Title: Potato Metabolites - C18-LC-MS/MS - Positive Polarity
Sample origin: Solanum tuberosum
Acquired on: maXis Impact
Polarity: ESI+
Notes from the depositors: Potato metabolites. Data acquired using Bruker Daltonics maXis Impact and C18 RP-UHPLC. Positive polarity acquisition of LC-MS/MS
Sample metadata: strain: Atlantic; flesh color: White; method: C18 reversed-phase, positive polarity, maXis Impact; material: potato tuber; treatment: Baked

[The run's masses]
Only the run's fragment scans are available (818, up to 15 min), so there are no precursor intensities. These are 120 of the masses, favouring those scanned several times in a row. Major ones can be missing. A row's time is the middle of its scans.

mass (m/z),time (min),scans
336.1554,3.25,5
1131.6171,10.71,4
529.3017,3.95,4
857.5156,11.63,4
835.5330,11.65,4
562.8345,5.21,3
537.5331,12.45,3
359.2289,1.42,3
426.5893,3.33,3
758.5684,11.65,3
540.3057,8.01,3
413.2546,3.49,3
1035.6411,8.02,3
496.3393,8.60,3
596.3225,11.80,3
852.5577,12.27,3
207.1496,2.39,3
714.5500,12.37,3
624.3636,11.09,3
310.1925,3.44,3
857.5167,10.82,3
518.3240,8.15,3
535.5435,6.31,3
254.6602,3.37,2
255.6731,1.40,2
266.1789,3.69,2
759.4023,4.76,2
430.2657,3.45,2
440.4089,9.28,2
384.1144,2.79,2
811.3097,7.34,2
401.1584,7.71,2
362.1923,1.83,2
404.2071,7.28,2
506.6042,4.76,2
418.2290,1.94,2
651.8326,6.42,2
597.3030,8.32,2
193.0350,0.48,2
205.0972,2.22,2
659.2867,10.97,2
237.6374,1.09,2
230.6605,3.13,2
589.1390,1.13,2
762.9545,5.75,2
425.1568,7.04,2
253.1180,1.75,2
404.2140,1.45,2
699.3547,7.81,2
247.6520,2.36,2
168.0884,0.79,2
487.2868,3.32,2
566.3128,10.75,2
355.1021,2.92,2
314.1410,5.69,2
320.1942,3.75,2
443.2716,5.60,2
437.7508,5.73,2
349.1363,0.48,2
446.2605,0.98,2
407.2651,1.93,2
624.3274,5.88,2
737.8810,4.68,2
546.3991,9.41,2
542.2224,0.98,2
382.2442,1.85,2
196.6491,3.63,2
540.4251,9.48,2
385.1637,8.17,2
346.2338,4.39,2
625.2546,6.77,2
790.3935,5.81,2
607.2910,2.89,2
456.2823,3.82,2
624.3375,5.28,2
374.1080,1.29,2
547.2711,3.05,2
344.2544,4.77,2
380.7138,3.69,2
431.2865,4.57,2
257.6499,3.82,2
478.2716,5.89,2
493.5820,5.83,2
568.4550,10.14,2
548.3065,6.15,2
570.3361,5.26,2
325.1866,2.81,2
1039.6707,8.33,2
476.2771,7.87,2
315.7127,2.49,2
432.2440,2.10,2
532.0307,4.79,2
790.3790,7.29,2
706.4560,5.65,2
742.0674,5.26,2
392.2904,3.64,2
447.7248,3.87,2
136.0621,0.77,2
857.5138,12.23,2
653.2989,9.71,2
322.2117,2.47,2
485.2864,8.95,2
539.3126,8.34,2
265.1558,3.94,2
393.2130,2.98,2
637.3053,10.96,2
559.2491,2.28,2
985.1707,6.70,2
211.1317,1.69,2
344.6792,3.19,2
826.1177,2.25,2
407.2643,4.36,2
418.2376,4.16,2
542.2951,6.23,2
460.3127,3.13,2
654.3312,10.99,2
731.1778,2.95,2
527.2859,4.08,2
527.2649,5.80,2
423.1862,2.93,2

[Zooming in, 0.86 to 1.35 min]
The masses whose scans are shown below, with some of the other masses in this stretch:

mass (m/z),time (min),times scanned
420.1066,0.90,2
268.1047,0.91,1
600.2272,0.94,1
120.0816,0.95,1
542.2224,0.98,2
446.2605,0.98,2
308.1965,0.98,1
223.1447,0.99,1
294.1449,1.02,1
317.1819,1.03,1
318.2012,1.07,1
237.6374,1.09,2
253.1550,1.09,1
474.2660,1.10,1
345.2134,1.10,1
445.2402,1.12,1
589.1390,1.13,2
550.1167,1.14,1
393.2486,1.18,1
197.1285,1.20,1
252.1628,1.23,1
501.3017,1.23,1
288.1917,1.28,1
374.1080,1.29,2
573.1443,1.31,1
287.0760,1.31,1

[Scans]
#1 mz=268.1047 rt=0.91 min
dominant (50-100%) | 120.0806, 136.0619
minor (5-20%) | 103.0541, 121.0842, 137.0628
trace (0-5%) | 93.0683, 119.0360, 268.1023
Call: Likely Adenosine, Nc1ncnc2c1ncn2C1OC(CO)C(O)C1O (C10H13N5O4, [M+H]+). Class: Purine nucleosides.
Candidates for C10H13N5O4 [M+H]+, with the chance of each:
  Adenosine, Nc1ncnc2c1ncn2C1OC(CO)C(O)C1O, p=80%
  not listed, p=20%

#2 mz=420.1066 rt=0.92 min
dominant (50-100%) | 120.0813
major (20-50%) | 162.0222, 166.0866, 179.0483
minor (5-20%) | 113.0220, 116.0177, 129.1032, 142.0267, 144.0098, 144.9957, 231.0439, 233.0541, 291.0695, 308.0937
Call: Ion C15H22N3O9S+, likely [M+H]+ of C15H21N3O9S; structure open. Class: Carboxylic acids and derivatives. This scan alone may not settle the call.

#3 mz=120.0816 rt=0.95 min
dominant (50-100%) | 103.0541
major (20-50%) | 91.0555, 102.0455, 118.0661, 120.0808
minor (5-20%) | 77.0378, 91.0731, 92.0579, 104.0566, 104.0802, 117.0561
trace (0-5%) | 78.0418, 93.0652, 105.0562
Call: Ion formula probably C8H10N+. This scan alone may not settle the call.

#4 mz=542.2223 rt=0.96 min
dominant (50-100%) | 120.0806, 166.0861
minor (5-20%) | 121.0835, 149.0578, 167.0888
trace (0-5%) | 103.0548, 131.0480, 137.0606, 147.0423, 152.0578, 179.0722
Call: Ion formula probably C25H36NO12+.

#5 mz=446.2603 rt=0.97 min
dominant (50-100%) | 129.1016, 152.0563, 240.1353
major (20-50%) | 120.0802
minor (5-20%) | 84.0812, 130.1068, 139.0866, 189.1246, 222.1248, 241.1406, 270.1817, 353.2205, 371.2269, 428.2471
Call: Ion formula probably C19H36N5O7+. This spectrum alone may not be enough to confirm it.

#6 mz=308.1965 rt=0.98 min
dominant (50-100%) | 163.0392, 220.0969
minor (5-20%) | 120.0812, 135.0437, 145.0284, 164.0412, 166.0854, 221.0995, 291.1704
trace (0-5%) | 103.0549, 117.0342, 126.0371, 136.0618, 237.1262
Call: Ion C16H26N3O3+, likely [M+H]+ of C16H25N3O3; structure open.
Candidates for C16H25N3O3 [M+H]+, with the chance of each:
  N-caffeoylspermidine, NCCCCNCCCNC(=O)C=Cc1ccc(O)c(O)c1, p=33%
  NCCCNCCCCNC(=O)C=Cc1ccc(O)c(O)c1 (in silico), p=14%
  not listed, p=53%

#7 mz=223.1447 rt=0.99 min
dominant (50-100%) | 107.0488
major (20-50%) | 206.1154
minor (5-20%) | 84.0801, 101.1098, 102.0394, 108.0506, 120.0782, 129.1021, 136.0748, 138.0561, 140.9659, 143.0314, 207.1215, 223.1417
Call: Composition C12H19N2O2+; not identified further.

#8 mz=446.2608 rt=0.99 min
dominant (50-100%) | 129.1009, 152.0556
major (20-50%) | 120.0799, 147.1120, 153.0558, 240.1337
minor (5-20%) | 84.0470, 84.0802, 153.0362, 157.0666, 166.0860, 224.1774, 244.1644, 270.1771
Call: Ion formula probably C19H36N5O7+. This spectrum alone may not be enough to confirm it.

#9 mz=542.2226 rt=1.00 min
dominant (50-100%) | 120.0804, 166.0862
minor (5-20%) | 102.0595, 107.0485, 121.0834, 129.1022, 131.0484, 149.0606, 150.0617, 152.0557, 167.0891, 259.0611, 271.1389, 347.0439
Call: Unknown.

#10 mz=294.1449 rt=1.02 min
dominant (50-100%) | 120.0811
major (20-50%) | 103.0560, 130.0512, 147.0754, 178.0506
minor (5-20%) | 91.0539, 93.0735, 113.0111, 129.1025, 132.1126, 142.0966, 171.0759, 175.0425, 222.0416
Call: Ion formula probably C14H20N3O4+.
Candidates for C14H19N3O4 [M+H]+, with the chance of each:
  Phe-Gln, NC(=O)CCC(NC(=O)C(N)Cc1ccccc1)C(=O)O, p=20%
  Phenylalanyl-Gamma-glutamate, NC(CCC(=O)NC(=O)C(N)Cc1ccccc1)C(=O)O, p=6%
  NC(=O)C(Cc1ccccc1)NC(=O)CCC(N)C(=O)O, p=5%
  not listed, p=69%

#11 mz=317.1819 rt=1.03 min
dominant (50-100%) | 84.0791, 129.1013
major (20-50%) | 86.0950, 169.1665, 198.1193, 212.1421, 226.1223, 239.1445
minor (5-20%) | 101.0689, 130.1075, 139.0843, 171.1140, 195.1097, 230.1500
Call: No annotation.

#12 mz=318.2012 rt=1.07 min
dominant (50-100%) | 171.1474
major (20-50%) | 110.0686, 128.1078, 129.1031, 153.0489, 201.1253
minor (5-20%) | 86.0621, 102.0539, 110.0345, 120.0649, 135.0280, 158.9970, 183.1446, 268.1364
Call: Ion formula probably C14H28N3O5+. This spectrum alone may not be enough to confirm it. Some main peaks are unassigned, so the spectrum may be mixed.

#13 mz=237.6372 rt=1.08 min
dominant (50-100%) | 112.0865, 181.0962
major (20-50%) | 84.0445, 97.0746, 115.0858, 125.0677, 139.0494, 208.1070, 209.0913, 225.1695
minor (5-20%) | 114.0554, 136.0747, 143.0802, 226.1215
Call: Unassigned.

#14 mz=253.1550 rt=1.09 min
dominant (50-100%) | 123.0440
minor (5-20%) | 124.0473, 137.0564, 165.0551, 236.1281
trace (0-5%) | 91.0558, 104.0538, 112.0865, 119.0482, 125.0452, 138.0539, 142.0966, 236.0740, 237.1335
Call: Ion C13H21N2O3+, likely [M+H]+ of C13H20N2O3; structure open. This scan alone may not settle the call.
Candidates for C13H20N2O3 [M+H]+, with the chance of each:
  N-(4-aminobutyl)-3-(3,4-dihydroxyphenyl)propanimidic acid, NCCCCNC(=O)CCc1ccc(O)c(O)c1, p=15%
  not listed, p=85%

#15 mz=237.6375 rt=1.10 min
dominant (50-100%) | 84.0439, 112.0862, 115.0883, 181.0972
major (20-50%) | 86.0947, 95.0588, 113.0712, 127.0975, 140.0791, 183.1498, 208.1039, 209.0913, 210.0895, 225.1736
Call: Unknown.

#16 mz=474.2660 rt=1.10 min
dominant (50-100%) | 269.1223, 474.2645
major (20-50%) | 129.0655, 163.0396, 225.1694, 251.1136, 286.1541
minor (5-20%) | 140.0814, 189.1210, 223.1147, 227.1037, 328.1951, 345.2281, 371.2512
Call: Small ions: 129.0655 C5H9N2O2+.

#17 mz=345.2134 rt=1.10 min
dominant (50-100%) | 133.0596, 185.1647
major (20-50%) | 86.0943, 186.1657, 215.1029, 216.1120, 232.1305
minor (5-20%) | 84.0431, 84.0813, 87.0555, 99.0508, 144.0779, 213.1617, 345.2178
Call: Small ions: 87.0555 C3H7N2O+, 84.0813 C5H10N+.

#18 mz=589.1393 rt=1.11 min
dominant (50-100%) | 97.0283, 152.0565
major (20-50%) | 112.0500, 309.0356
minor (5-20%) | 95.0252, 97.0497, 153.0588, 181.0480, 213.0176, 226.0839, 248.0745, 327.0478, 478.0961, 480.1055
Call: [M+H]+ of C19H25N8O12P; a weak lead is Nc1ccn(C2OC(COP(=O)(O)OC3C(CO)OC(n4cnc5c(=O)[nH]c(N)nc54)C3O)C(O)C2O)c(=O)n1 or something close to it.
Candidates for C19H25N8O12P [M+H]+, with the chance of each:
  Nc1ccn(C2OC(COP(=O)(O)OC3C(CO)OC(n4cnc5c(=O)[nH]c(N)nc54)C3O)C(O)C2O)c(=O)n1, p=14%
  N=c1ccn(C2OC(CO)C(O)C2OP(=O)(O)OCC2OC(n3cnc4c(O)nc(=N)[nH]c43)C(O)C2O)c(O)n1, p=12%
  Nc1ccn(C2OC(CO)C(OP(=O)(O)OCC3OC(n4cnc5c(=O)[nH]c(N)nc54)C(O)C3O)C2O)c(=O)n1, p=6%
  not listed, p=68%

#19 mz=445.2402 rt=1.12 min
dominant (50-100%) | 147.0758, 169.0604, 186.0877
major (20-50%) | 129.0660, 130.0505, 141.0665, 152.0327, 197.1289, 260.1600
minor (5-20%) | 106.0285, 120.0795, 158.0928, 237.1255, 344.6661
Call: Small ions: 147.0758 C5H11N2O3+, 130.0505 C5H8NO3+.

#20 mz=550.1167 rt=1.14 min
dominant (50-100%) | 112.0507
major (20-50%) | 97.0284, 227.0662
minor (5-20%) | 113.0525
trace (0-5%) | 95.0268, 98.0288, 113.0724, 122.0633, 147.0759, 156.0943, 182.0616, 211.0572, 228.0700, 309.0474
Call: [M+H]+ of C18H24N5O13P; a weak lead is Nc1ccn(C2OC(COP(=O)(O)OC3C(O)C(CO)OC3n3ccc(=O)[nH]c3=O)C(O)C2O)c(=O)n1 or something close to it. Class: Pyrimidine nucleotides.

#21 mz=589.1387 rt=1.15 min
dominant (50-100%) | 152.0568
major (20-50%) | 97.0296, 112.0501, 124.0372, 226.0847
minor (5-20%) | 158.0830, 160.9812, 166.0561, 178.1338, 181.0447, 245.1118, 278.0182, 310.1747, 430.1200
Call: Ion formula probably C19H26N8O12P+.
Candidates for C19H25N8O12P [M+H]+, with the chance of each:
  Nc1ccn(C2OC(COP(=O)(O)OC3C(CO)OC(n4cnc5c(=O)[nH]c(N)nc54)C3O)C(O)C2O)c(=O)n1, p=32%
  Nc1ccn(C2OC(COP(=O)(O)OCC3OC(n4cnc5c(=O)[nH]c(N)nc54)C(O)C3O)C(O)C2O)c(=O)n1, p=8%
  Nc1ccn(C2OC(CO)C(OP(=O)(O)OCC3OC(n4cnc5c(=O)[nH]c(N)nc54)C(O)C3O)C2O)c(=O)n1, p=6%
  Nc1ccn(C2OC(COP(=O)(O)OC3C(O)C(CO)OC3n3cnc4c(=O)[nH]c(N)nc43)C(O)C2O)c(=O)n1, p=5%
  N=c1ccn(C2OC(CO)C(O)C2OP(=O)(O)OCC2OC(n3cnc4c(O)nc(=N)[nH]c43)C(O)C2O)c(O)n1, p=4%
  not listed, p=45%

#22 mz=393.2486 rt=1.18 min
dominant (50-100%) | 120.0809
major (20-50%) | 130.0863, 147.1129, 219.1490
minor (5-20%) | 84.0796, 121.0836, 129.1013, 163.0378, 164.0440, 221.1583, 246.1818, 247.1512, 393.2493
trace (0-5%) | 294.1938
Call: Likely phenylalanylvalyllysine, CC(C)C(NC(=O)C(N)Cc1ccccc1)C(=O)NC(CCCCN)C(=O)O or a close isomer (C20H32N4O4, [M+H]+). Class: Polypeptides.

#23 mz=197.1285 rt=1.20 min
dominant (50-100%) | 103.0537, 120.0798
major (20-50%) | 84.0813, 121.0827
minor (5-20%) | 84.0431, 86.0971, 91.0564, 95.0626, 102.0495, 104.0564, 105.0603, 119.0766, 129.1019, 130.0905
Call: Composition C10H17N2O2+; not identified further.

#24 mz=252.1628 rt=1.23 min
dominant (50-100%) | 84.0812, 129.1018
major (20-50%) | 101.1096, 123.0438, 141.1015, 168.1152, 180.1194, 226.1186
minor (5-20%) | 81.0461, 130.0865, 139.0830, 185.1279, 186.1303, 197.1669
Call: No confident match or formula.

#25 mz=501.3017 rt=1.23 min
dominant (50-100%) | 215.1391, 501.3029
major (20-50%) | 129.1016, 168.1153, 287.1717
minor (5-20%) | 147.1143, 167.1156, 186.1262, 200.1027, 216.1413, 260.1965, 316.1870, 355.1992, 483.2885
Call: Ion C22H41N6O7+, likely [M+H]+ of C22H40N6O7; structure open.

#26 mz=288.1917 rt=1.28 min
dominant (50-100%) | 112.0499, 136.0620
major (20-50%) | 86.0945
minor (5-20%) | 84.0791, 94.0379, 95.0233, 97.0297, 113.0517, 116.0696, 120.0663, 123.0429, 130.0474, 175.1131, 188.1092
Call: Ion formula probably C13H26N3O4+. This spectrum alone may not be enough to confirm it.

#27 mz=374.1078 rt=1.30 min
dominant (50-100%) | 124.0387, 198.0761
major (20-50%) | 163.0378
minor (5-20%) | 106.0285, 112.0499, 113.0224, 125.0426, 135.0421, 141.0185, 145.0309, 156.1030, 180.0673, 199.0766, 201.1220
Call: Ion C15H20NO10+, likely [M+H]+ of C15H19NO10; structure open. Class: Organooxygen compounds.
Candidates for C15H19NO10 [M+H]+, with the chance of each:
  O=C(OCC(O)COC1OC(C(=O)O)C(O)C(O)C1O)c1cccnc1 (in silico), p=16%
  O=C(OCC(CO)OC1OC(C(=O)O)C(O)C(O)C1O)c1cccnc1 (in silico), p=7%
  not listed, p=77%

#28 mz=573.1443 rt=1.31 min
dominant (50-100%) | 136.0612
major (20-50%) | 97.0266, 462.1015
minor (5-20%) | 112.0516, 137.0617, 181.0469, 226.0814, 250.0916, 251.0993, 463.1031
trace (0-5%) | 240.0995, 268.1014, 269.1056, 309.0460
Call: Ion C19H26N8O11P+, likely [M+H]+ of C19H25N8O11P; structure open. Class: Pyrimidine nucleotides.
Candidates for C19H25N8O11P [M+H]+, with the chance of each:
  Nc1ccn(C2OC(COP(=O)(O)OC3C(CO)OC(n4cnc5c(N)ncnc54)C3O)C(O)C2O)c(=O)n1, p=17%
  Nc1ccn(C2OC(COP(=O)(O)OC3C(O)C(CO)OC3n3cnc4c(N)ncnc43)C(O)C2O)c(=O)n1, p=15%
  Nc1ccn(C2OC(CO)C(O)C2OP(=O)(O)OCC2OC(n3cnc4c(N)ncnc43)C(O)C2O)c(=O)n1, p=13%
  CpA, Nc1ccn(C2OC(CO)C(OP(=O)(O)OCC3OC(n4cnc5c(N)ncnc54)C(O)C3O)C2O)c(=O)n1, p=5%
  not listed, p=50%

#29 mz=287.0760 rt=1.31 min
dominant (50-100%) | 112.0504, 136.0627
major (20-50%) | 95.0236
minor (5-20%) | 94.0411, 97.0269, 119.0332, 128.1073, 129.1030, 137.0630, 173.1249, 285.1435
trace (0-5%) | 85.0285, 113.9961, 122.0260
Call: Small ions: 95.0236 C4H3N2O+.

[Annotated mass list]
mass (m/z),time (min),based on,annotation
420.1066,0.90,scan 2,probably C15H21N3O9S [M+H]+
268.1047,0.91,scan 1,"likely Adenosine, C10H13N5O4 [M+H]+"
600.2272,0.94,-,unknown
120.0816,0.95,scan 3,tentatively C8H10N+
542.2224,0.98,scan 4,tentatively C25H36NO12+
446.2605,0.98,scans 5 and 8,tentatively C19H36N5O7+
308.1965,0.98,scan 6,probably C16H25N3O3 [M+H]+
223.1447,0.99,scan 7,C12H19N2O2+
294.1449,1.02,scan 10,tentatively C14H20N3O4+
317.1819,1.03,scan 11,unknown
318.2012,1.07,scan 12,tentatively C14H28N3O5+ (the spectrum may be mixed)
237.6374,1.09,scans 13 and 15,unknown
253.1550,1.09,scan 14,probably C13H20N2O3 [M+H]+
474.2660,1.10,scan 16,unknown
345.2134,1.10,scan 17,unknown
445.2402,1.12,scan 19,unknown
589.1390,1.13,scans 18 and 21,"tentatively Nc1ccn(C2OC(COP(=O)(O)OC3C(CO)OC(n4cnc5c(=O)[nH]c(N)nc54)C3O)C(O)C2O)c(=O)n1 or an isomer, C19H25N8O12P [M+H]+"
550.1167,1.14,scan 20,"tentatively Nc1ccn(C2OC(COP(=O)(O)OC3C(O)C(CO)OC3n3ccc(=O)[nH]c3=O)C(O)C2O)c(=O)n1 or an isomer, C18H24N5O13P [M+H]+"
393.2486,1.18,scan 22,"likely phenylalanylvalyllysine or an isomer, C20H32N4O4 [M+H]+"
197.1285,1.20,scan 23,C10H17N2O2+
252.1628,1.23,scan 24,unknown
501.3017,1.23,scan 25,probably C22H40N6O7 [M+H]+
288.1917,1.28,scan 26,tentatively C13H26N3O4+
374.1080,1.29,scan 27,probably C15H19NO10 [M+H]+
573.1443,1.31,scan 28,probably C19H25N8O11P [M+H]+
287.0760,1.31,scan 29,unknown